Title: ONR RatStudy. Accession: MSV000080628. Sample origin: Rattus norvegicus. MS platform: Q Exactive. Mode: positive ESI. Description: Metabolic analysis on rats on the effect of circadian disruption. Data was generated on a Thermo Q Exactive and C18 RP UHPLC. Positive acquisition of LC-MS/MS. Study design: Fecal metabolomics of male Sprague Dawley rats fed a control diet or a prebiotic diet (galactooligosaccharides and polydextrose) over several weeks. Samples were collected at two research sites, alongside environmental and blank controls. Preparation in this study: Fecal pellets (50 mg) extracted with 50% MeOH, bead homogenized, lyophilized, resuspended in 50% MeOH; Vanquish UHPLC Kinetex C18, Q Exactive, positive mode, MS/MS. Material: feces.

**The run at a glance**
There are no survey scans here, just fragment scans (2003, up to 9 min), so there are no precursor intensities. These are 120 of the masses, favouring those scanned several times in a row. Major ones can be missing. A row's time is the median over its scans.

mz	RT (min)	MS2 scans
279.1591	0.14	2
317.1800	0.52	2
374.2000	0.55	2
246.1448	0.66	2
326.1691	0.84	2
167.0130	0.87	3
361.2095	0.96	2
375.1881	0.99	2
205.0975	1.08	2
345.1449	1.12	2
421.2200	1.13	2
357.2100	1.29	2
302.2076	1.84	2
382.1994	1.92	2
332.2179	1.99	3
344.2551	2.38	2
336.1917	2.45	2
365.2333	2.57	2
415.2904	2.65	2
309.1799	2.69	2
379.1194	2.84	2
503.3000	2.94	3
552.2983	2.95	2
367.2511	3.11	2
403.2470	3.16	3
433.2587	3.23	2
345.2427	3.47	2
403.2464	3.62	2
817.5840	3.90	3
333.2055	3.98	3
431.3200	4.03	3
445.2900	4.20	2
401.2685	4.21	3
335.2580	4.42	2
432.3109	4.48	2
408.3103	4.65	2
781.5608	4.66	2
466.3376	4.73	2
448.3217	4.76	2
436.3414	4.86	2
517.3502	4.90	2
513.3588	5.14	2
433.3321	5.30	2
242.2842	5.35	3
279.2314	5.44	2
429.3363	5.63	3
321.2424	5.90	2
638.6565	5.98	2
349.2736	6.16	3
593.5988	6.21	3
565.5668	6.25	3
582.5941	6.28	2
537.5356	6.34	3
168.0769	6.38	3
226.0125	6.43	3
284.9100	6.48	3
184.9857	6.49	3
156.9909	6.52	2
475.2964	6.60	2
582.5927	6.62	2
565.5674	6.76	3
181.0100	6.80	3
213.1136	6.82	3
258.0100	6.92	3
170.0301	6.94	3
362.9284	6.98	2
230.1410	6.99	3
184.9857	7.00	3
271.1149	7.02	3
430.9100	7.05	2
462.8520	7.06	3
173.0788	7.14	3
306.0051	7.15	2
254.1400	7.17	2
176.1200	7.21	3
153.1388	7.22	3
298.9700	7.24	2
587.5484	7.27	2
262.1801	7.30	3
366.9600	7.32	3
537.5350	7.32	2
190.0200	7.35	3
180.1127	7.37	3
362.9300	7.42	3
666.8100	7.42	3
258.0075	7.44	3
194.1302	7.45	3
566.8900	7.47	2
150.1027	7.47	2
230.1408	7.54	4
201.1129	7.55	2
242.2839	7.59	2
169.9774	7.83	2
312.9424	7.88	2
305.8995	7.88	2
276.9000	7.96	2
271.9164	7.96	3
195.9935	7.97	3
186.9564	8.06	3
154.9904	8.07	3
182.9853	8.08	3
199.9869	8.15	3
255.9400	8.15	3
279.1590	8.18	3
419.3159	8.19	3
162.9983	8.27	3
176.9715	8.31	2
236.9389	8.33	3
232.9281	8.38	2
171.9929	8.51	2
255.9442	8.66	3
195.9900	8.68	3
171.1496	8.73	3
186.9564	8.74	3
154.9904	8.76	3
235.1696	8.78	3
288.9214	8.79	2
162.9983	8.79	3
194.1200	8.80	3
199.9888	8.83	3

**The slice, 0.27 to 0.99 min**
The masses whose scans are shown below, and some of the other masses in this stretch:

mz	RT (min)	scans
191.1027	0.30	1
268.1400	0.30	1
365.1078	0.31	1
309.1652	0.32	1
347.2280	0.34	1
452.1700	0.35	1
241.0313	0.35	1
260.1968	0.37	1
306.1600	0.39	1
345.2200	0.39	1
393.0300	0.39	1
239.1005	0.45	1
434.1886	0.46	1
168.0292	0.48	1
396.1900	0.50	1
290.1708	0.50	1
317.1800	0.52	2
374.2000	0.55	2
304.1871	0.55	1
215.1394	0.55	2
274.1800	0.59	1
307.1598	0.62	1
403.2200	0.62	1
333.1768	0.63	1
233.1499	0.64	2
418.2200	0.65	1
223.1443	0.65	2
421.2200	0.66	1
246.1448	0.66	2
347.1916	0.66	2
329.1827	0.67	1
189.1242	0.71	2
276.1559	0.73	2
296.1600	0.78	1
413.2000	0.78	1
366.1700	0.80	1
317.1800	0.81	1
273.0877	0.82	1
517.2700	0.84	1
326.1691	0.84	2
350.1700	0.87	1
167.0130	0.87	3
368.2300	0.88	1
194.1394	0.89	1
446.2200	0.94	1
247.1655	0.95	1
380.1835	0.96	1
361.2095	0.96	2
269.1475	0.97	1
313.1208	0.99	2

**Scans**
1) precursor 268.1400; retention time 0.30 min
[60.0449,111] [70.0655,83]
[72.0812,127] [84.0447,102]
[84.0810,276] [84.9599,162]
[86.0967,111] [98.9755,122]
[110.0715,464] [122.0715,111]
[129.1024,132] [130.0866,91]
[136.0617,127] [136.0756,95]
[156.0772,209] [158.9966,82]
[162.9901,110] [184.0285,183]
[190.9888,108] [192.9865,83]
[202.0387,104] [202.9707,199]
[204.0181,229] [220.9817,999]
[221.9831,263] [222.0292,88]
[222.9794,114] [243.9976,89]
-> Best ion formula, uncertain: C10H22NO7+. This ion alone may not settle the call. Much of the strong signal is not assigned to this ion.

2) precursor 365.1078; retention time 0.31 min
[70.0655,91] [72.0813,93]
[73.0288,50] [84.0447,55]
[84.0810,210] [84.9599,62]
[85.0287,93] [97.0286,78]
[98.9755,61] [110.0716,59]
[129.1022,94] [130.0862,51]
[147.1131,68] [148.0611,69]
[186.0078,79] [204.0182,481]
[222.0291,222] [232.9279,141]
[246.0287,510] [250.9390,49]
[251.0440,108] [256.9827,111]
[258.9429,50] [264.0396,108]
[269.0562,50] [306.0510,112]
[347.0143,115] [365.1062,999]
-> Likely iron adduct ion: FeC14H29O5S+.

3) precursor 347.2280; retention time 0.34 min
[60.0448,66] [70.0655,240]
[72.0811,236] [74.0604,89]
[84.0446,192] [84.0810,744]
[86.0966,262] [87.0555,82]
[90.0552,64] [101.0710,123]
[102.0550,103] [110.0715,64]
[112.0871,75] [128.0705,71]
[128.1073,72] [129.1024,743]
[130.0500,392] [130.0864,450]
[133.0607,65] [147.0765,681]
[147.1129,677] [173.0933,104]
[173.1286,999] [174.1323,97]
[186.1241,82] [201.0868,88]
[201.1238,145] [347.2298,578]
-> Likely formula C15H30N4O5 ([M+H]+, ion C15H31N4O5+). Likely class: Polypeptides.
Peak assignments: 347.2298 = C15H31N4O5+ (precursor); 201.1238 = C9H17N2O3+; 201.0868 = C8H13N2O4+; 186.1241 = C8H16N3O2+; 173.1286 = C8H17N2O2+; 173.0933 = C7H13N2O3+; 147.1129 = C6H15N2O2+; 147.0765 = C5H11N2O3+; 133.0607 = C4H9N2O3+; 130.0864 = C6H12NO2+; 130.0500 = C5H8NO3+; 129.1024 = C6H13N2O+; 128.1073 = C7H14NO+; 128.0705 = C6H10NO2+; 112.0871 = C5H10N3+; 110.0715 = C5H8N3+; 102.0550 = C4H8NO2+; 101.0710 = C4H9N2O+; 90.0552 = C3H8NO2+; 87.0555 = C3H7N2O+; 86.0966 = C5H12N+; 84.0810 = C5H10N+; 84.0446 = C4H6NO+; 74.0604 = C3H8NO+; 72.0811 = C4H10N+; 70.0655 = C4H8N+; 60.0448 = C2H6NO+
Ranked candidates for C15H30N4O5 [M+H]+: 13% isoleucylseryllysine, CCC(C)C(N)C(=O)NC(CO)C(=O)NC(CCCCN)C(=O)O; 9% Leu-Ser-Lys, CC(C)CC(N)C(=O)NC(CO)C(=O)NC(CCCCN)C(=O)O; 6% serylisoleucyllysine, CCC(C)C(NC(=O)C(N)CO)C(=O)NC(CCCCN)C(=O)O; 5% serylleucyllysine, CC(C)CC(NC(=O)C(N)CO)C(=O)NC(CCCCN)C(=O)O; 67% not listed

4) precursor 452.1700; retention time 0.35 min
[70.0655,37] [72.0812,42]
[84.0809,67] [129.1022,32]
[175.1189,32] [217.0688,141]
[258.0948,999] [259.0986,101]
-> Low-mass fragments fit 84.0809 C5H10N+. Candidate ion formulas, none certain: C17H30N3O9S+, score 0.10. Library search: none.

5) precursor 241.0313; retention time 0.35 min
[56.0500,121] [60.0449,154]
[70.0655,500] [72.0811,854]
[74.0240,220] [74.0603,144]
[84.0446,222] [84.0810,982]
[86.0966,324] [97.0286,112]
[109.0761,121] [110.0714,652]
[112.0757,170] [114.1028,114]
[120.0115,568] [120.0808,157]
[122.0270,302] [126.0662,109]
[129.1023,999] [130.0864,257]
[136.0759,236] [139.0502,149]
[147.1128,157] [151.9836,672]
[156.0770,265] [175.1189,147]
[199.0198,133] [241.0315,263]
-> [M+H]+ of C6H12N2O4S2, probably Cystine, NC(CSSCC(N)C(=O)O)C(=O)O. Likely class: Carboxylic acids and derivatives. A better scan would help confirm this.
Peak assignments: 241.0315 = C6H13N2O4S2+ (precursor); 199.0198 = C4H11N2O3S2+ loss of C2H2O; 151.9836 = C3H6NO2S2+ loss of C3H7NO2; 139.0502 = C6H7N2O2+; 130.0864 = C6H12NO2+; 129.1023 = C6H13N2O+; 122.0270 = C3H8NO2S+; 120.0115 = C3H6NO2S+; 109.0761 = C6H9N2+; 97.0286 = C5H5O2+; 86.0966 = C5H12N+; 84.0810 = C5H10N+; 84.0446 = C4H6NO+; 74.0603 = C3H8NO+; 74.0240 = C2H4NO2+; 72.0811 = C4H10N+; 70.0655 = C4H8N+; 60.0449 = C2H6NO+; 56.0500 = C3H6N+
Ranked candidates for C6H12N2O4S2 [M+H]+: 80% Cystine, NC(CSSCC(N)C(=O)O)C(=O)O; 20% not listed

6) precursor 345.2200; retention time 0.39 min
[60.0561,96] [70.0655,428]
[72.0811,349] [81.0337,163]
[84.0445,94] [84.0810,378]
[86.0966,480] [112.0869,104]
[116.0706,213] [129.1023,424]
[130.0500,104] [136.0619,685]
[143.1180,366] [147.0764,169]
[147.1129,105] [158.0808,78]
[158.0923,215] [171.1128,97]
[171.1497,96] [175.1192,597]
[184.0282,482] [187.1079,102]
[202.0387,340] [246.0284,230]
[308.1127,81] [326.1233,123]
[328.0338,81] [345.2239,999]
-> Low-mass fragments fit 147.1129 C6H15N2O2+, 147.0764 C5H11N2O3+, 130.0500 C5H8NO3+, 116.0706 C5H10NO2+, 86.0966 C5H12N+, 84.0810 C5H10N+, 84.0445 C4H6NO+, 72.0811 C4H10N+, 70.0655 C4H8N+. Often a marker: 86.0966 (leucine or isoleucine immonium), 84.0810 (lysine or pipecolate immonium), 70.0655 (proline immonium); isomers are possible. No confident formula. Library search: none.

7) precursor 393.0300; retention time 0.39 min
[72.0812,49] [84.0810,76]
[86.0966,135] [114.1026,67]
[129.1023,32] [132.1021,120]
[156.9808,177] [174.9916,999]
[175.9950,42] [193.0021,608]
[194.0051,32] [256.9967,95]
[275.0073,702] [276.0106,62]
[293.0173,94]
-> Low-mass fragments fit 86.0966 C5H12N+, 84.0810 C5H10N+. No confident formula. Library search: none.

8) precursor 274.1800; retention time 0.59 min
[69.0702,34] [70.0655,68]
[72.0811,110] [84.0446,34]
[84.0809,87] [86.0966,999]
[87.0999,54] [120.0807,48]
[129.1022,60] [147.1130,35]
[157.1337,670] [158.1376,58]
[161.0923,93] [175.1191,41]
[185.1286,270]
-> Low-mass fragments fit 86.0966 C5H12N+, 84.0809 C5H10N+, 72.0811 C4H10N+, 70.0655 C4H8N+. Often a marker: 86.0966 (leucine or isoleucine immonium); isomers are possible. No confident formula. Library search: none.

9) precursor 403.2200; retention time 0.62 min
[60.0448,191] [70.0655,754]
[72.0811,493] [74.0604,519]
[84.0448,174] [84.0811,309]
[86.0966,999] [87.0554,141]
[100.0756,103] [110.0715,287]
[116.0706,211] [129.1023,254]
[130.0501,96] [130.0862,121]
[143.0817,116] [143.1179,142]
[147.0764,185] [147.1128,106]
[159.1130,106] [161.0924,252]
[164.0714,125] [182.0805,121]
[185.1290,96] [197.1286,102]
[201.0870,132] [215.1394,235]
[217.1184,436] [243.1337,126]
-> Likely formula C17H30N4O7 ([M+H]+, ion C17H31N4O7+). A better scan would help confirm this.
Peak assignments: 243.1337 = C11H19N2O4+; 217.1184 = C9H17N2O4+; 215.1394 = C10H19N2O3+; 201.0870 = C8H13N2O4+; 197.1286 = C10H17N2O2+; 185.1290 = C9H17N2O2+; 182.0805 = C9H12NO3+; 164.0714 = C9H10NO2+; 161.0924 = C6H13N2O3+; 159.1130 = C7H15N2O2+; 147.1128 = C6H15N2O2+; 147.0764 = C5H11N2O3+; 143.1179 = C7H15N2O+; 143.0817 = C6H11N2O2+; 130.0862 = C6H12NO2+; 130.0501 = C5H8NO3+; 129.1023 = C6H13N2O+; 116.0706 = C5H10NO2+; 110.0715 = C5H8N3+; 100.0756 = C5H10NO+; 87.0554 = C3H7N2O+; 86.0966 = C5H12N+; 84.0811 = C5H10N+; 84.0448 = C4H6NO+; 74.0604 = C3H8NO+; 72.0811 = C4H10N+; 70.0655 = C4H8N+; 60.0448 = C2H6NO+

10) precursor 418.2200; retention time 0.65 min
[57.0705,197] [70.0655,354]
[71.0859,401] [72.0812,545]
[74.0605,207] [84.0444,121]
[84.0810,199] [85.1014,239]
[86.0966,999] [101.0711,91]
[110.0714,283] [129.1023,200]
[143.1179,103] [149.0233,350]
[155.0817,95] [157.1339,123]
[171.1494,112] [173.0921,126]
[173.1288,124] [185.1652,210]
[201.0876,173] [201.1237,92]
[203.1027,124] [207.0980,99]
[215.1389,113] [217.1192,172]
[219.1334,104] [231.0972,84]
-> Neutral losses: C8H13NO5 to 215.1389. Low-mass fragments fit 101.0711 C4H9N2O+, 86.0966 C5H12N+, 85.1014 C6H13+, 84.0810 C5H10N+, 84.0444 C4H6NO+, 74.0605 C3H8NO+, 72.0812 C4H10N+, 71.0859 C5H11+, 70.0655 C4H8N+, 57.0705 C4H9+. Often a marker: 86.0966 (leucine or isoleucine immonium), 84.0810 (lysine or pipecolate immonium), 70.0655 (proline immonium); isomers are possible. No confident formula. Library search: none.

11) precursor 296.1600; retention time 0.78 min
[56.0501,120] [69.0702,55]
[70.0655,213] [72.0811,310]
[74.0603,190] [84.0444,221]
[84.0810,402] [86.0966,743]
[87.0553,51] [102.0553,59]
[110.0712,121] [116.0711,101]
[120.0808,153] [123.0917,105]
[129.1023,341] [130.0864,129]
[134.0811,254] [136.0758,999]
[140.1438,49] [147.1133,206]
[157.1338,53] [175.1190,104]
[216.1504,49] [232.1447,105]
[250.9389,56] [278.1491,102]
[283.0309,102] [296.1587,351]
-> Level 4: C14H21N3O4 | [M+H]+.
Peak assignments: 296.1587 = C14H22N3O4+ (precursor); 278.1491 = C14H20N3O3+ loss of H2O; 232.1447 = C13H18N3O+ loss of CH2O2 + H2O; 216.1504 = C13H18N3+ loss of CH4O4; 157.1338 = C8H17N2O+; 147.1133 = C6H15N2O2+; 140.1438 = C9H18N+; 136.0758 = C8H10NO+; 134.0811 = C5H12NO3+; 130.0864 = C6H12NO2+; 129.1023 = C6H13N2O+; 123.0917 = C7H11N2+; 120.0808 = C8H10N+; 116.0711 = C5H10NO2+; 110.0712 = C5H8N3+; 102.0553 = C4H8NO2+; 87.0553 = C3H7N2O+; 86.0966 = C5H12N+; 84.0810 = C5H10N+; 84.0444 = C4H6NO+; 74.0603 = C3H8NO+; 72.0811 = C4H10N+; 70.0655 = C4H8N+; 69.0702 = C5H9+; 56.0501 = C3H6N+

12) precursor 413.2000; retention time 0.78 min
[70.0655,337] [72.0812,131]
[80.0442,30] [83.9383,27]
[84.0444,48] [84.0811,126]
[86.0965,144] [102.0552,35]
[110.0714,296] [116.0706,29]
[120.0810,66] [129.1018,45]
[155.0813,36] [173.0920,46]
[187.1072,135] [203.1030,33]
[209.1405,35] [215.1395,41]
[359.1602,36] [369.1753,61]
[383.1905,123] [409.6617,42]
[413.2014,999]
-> Neutral losses: CH2O to 383.1905. Low-mass fragments fit 173.0920 C7H13N2O3+, 120.0810 C8H10N+, 116.0706 C5H10NO2+, 102.0552 C4H8NO2+, 86.0965 C5H12N+, 84.0811 C5H10N+, 84.0444 C4H6NO+, 72.0812 C4H10N+, 70.0655 C4H8N+. Often a marker: 120.0810 (phenylalanine immonium), 86.0965 (leucine or isoleucine immonium), 84.0811 (lysine or pipecolate immonium); isomers are possible. No confident formula. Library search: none.

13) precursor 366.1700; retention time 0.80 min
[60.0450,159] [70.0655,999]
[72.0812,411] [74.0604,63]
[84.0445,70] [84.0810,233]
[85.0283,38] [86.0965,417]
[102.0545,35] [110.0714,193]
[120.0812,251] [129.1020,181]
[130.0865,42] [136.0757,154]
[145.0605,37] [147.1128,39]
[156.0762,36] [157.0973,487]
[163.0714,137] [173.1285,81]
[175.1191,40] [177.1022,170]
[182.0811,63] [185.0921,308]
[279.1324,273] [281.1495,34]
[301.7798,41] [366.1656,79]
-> Low-mass fragments fit 120.0812 C8H10N+, 86.0965 C5H12N+, 84.0810 C5H10N+, 84.0445 C4H6NO+, 74.0604 C3H8NO+, 72.0812 C4H10N+, 70.0655 C4H8N+, 60.0450 C2H6NO+. Often a marker: 120.0812 (phenylalanine immonium), 86.0965 (leucine or isoleucine immonium), 84.0810 (lysine or pipecolate immonium); isomers are possible. No confident formula. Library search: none.

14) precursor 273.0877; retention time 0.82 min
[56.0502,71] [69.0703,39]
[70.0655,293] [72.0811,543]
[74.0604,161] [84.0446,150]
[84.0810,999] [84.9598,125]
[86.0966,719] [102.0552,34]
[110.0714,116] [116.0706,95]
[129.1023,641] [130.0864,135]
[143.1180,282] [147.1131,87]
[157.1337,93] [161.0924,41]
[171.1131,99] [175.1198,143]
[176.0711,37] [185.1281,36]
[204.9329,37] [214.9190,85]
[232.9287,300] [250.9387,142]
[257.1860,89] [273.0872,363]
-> Low-mass fragments fit 116.0706 C5H10NO2+, 84.0446 C4H6NO+, 74.0604 C3H8NO+, 72.0811 C4H10N+, 70.0655 C4H8N+, 56.0502 C3H6N+. Often a marker: 84.0446 (glutamate or glutamine fragment), 70.0655 (proline immonium); isomers are possible. No confident formula. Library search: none.

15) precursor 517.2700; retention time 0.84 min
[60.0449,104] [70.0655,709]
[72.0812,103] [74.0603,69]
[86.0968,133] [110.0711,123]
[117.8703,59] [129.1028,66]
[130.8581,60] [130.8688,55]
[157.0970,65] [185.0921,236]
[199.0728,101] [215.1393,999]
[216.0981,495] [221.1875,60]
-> Low-mass fragments fit 129.1028 C6H13N2O+, 86.0968 C5H12N+, 74.0603 C3H8NO+, 72.0812 C4H10N+, 70.0655 C4H8N+, 60.0449 C2H6NO+. Often a marker: 70.0655 (proline immonium); isomers are possible. Candidate ion formulas, none certain: C31H37N2O5+, score 0.17. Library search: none.

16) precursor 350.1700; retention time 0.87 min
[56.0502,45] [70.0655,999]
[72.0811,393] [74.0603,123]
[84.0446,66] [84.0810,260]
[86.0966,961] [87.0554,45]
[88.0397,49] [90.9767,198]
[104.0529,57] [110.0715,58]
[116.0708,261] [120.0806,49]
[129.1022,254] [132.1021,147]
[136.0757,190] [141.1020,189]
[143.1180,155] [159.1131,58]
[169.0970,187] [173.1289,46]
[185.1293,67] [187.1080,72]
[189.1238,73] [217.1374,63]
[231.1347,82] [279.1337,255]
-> Likely formula C17H23N3O5 ([M+H]+, ion C17H24N3O5+).
Peak assignments: 279.1337 = C14H19N2O4+ loss of C3H5NO; 231.1347 = C10H19N2O4+; 189.1238 = C8H17N2O3+; 187.1080 = C8H15N2O3+; 185.1293 = C9H17N2O2+; 173.1289 = C8H17N2O2+; 169.0970 = C8H13N2O2+; 159.1131 = C7H15N2O2+; 143.1180 = C7H15N2O+; 141.1020 = C7H13N2O+; 136.0757 = C8H10NO+; 132.1021 = C6H14NO2+; 129.1022 = C6H13N2O+; 120.0806 = C8H10N+; 116.0708 = C5H10NO2+; 110.0715 = C5H8N3+; 88.0397 = C3H6NO2+; 87.0554 = C3H7N2O+; 86.0966 = C5H12N+; 84.0810 = C5H10N+; 84.0446 = C4H6NO+; 74.0603 = C3H8NO+; 72.0811 = C4H10N+; 70.0655 = C4H8N+; 56.0502 = C3H6N+
Ranked candidates for C17H23N3O5 [M+H]+: 10% Ala-Pro-Tyr, CC(N)C(=O)N1CCCC1C(=O)NC(Cc1ccc(O)cc1)C(=O)O; 90% not listed

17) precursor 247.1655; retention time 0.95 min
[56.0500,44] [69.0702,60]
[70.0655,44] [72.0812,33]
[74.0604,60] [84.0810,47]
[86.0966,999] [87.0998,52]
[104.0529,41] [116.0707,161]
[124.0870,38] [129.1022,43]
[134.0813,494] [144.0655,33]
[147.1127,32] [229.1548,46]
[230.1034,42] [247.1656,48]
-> Likely formula C11H22N2O4 ([M+H]+, ion C11H23N2O4+). Likely class: Carboxylic acids and derivatives.
Peak assignments: 247.1656 = C11H23N2O4+ (precursor); 229.1548 = C11H21N2O3+ loss of H2O; 134.0813 = C5H12NO3+; 129.1022 = C6H13N2O+; 116.0707 = C5H10NO2+; 86.0966 = C5H12N+; 84.0810 = C5H10N+; 74.0604 = C3H8NO+; 70.0655 = C4H8N+; 69.0702 = C5H9+; 56.0500 = C3H6N+

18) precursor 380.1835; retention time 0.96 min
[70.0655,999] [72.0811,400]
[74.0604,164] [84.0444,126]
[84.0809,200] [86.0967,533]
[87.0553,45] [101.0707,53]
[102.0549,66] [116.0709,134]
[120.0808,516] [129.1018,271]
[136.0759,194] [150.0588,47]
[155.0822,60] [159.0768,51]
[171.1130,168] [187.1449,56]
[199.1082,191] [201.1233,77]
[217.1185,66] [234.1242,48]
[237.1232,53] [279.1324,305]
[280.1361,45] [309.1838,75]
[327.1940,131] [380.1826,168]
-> Likely formula C18H25N3O6 ([M+H]+, ion C18H26N3O6+).
Peak assignments: 380.1826 = C18H26N3O6+ (precursor); 279.1324 = C14H19N2O4+; 237.1232 = C12H17N2O3+; 234.1242 = C12H16N3O2+; 217.1185 = C9H17N2O4+; 201.1233 = C9H17N2O3+; 199.1082 = C9H15N2O3+; 187.1449 = C9H19N2O2+; 171.1130 = C8H15N2O2+; 159.0768 = C6H11N2O3+; 155.0822 = C7H11N2O2+; 136.0759 = C8H10NO+; 129.1018 = C6H13N2O+; 120.0808 = C8H10N+; 116.0709 = C5H10NO2+; 102.0549 = C4H8NO2+; 101.0707 = C4H9N2O+; 87.0553 = C3H7N2O+; 86.0967 = C5H12N+; 84.0809 = C5H10N+; 84.0444 = C4H6NO+; 74.0604 = C3H8NO+; 72.0811 = C4H10N+; 70.0655 = C4H8N+
Ranked candidates for C18H25N3O6 [M+H]+: 49% Tyr-Pro-Thr, CC(O)C(NC(=O)C1CCCN1C(=O)C(N)Cc1ccc(O)cc1)C(=O)O; 4% Thr-Pro-Tyr, CC(O)C(N)C(=O)N1CCCC1C(=O)NC(Cc1ccc(O)cc1)C(=O)O; 47% not listed

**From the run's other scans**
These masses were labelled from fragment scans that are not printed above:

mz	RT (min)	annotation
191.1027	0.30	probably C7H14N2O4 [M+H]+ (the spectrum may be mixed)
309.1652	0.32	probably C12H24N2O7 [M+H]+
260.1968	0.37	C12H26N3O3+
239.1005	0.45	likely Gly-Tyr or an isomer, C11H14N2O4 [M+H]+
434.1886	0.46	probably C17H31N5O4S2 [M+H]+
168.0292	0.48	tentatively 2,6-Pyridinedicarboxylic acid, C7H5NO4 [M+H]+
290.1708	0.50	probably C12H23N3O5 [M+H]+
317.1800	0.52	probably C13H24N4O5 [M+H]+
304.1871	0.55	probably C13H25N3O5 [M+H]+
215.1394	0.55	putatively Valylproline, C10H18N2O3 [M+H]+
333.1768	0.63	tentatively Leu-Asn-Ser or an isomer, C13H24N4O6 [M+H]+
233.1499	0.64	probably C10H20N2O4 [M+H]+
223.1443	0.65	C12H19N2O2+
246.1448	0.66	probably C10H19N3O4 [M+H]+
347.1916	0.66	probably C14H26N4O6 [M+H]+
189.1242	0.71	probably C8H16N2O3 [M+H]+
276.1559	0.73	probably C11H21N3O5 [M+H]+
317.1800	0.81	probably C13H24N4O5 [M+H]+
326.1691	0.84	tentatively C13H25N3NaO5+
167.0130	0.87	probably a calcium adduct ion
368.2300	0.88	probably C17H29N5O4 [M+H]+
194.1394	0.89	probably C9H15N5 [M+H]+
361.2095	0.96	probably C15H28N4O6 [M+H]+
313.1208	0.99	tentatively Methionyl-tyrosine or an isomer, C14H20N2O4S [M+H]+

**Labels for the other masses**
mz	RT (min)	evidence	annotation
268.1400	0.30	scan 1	tentatively C10H22NO7+ (the spectrum may be mixed)
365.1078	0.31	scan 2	probably an iron adduct ion
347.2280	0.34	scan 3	probably C15H30N4O5 [M+H]+
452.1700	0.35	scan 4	unassigned
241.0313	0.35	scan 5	likely Cystine, C6H12N2O4S2 [M+H]+
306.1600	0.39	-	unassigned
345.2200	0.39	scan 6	unassigned
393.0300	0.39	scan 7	unassigned
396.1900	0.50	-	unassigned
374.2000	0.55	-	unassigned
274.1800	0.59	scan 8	unassigned
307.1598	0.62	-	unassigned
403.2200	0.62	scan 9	probably C17H30N4O7 [M+H]+
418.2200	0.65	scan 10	unassigned
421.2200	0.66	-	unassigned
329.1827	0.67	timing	probably [M+H-H2O]+ of the molecule that gives 347.1916 (C14H26N4O6)
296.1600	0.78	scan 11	probably C14H21N3O4 [M+H]+
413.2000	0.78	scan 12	unassigned
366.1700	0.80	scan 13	unassigned
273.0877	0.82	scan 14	unassigned
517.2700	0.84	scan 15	unassigned
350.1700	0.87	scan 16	probably C17H23N3O5 [M+H]+
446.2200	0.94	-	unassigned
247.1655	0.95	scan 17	probably C11H22N2O4 [M+H]+
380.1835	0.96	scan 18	probably C18H25N3O6 [M+H]+
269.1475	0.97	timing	probably [M+Na]+ of the molecule that gives 247.1655 (C11H22N2O4)

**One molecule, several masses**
- At 0.66 min, 2 masses probably come from one molecule, C14H26N4O6: 347.1916 [M+H]+ and 329.1827 [M+H-H2O]+.
- At 0.95 min, 2 masses probably come from one molecule, C11H22N2O4: 247.1655 [M+H]+ and 269.1475 [M+Na]+.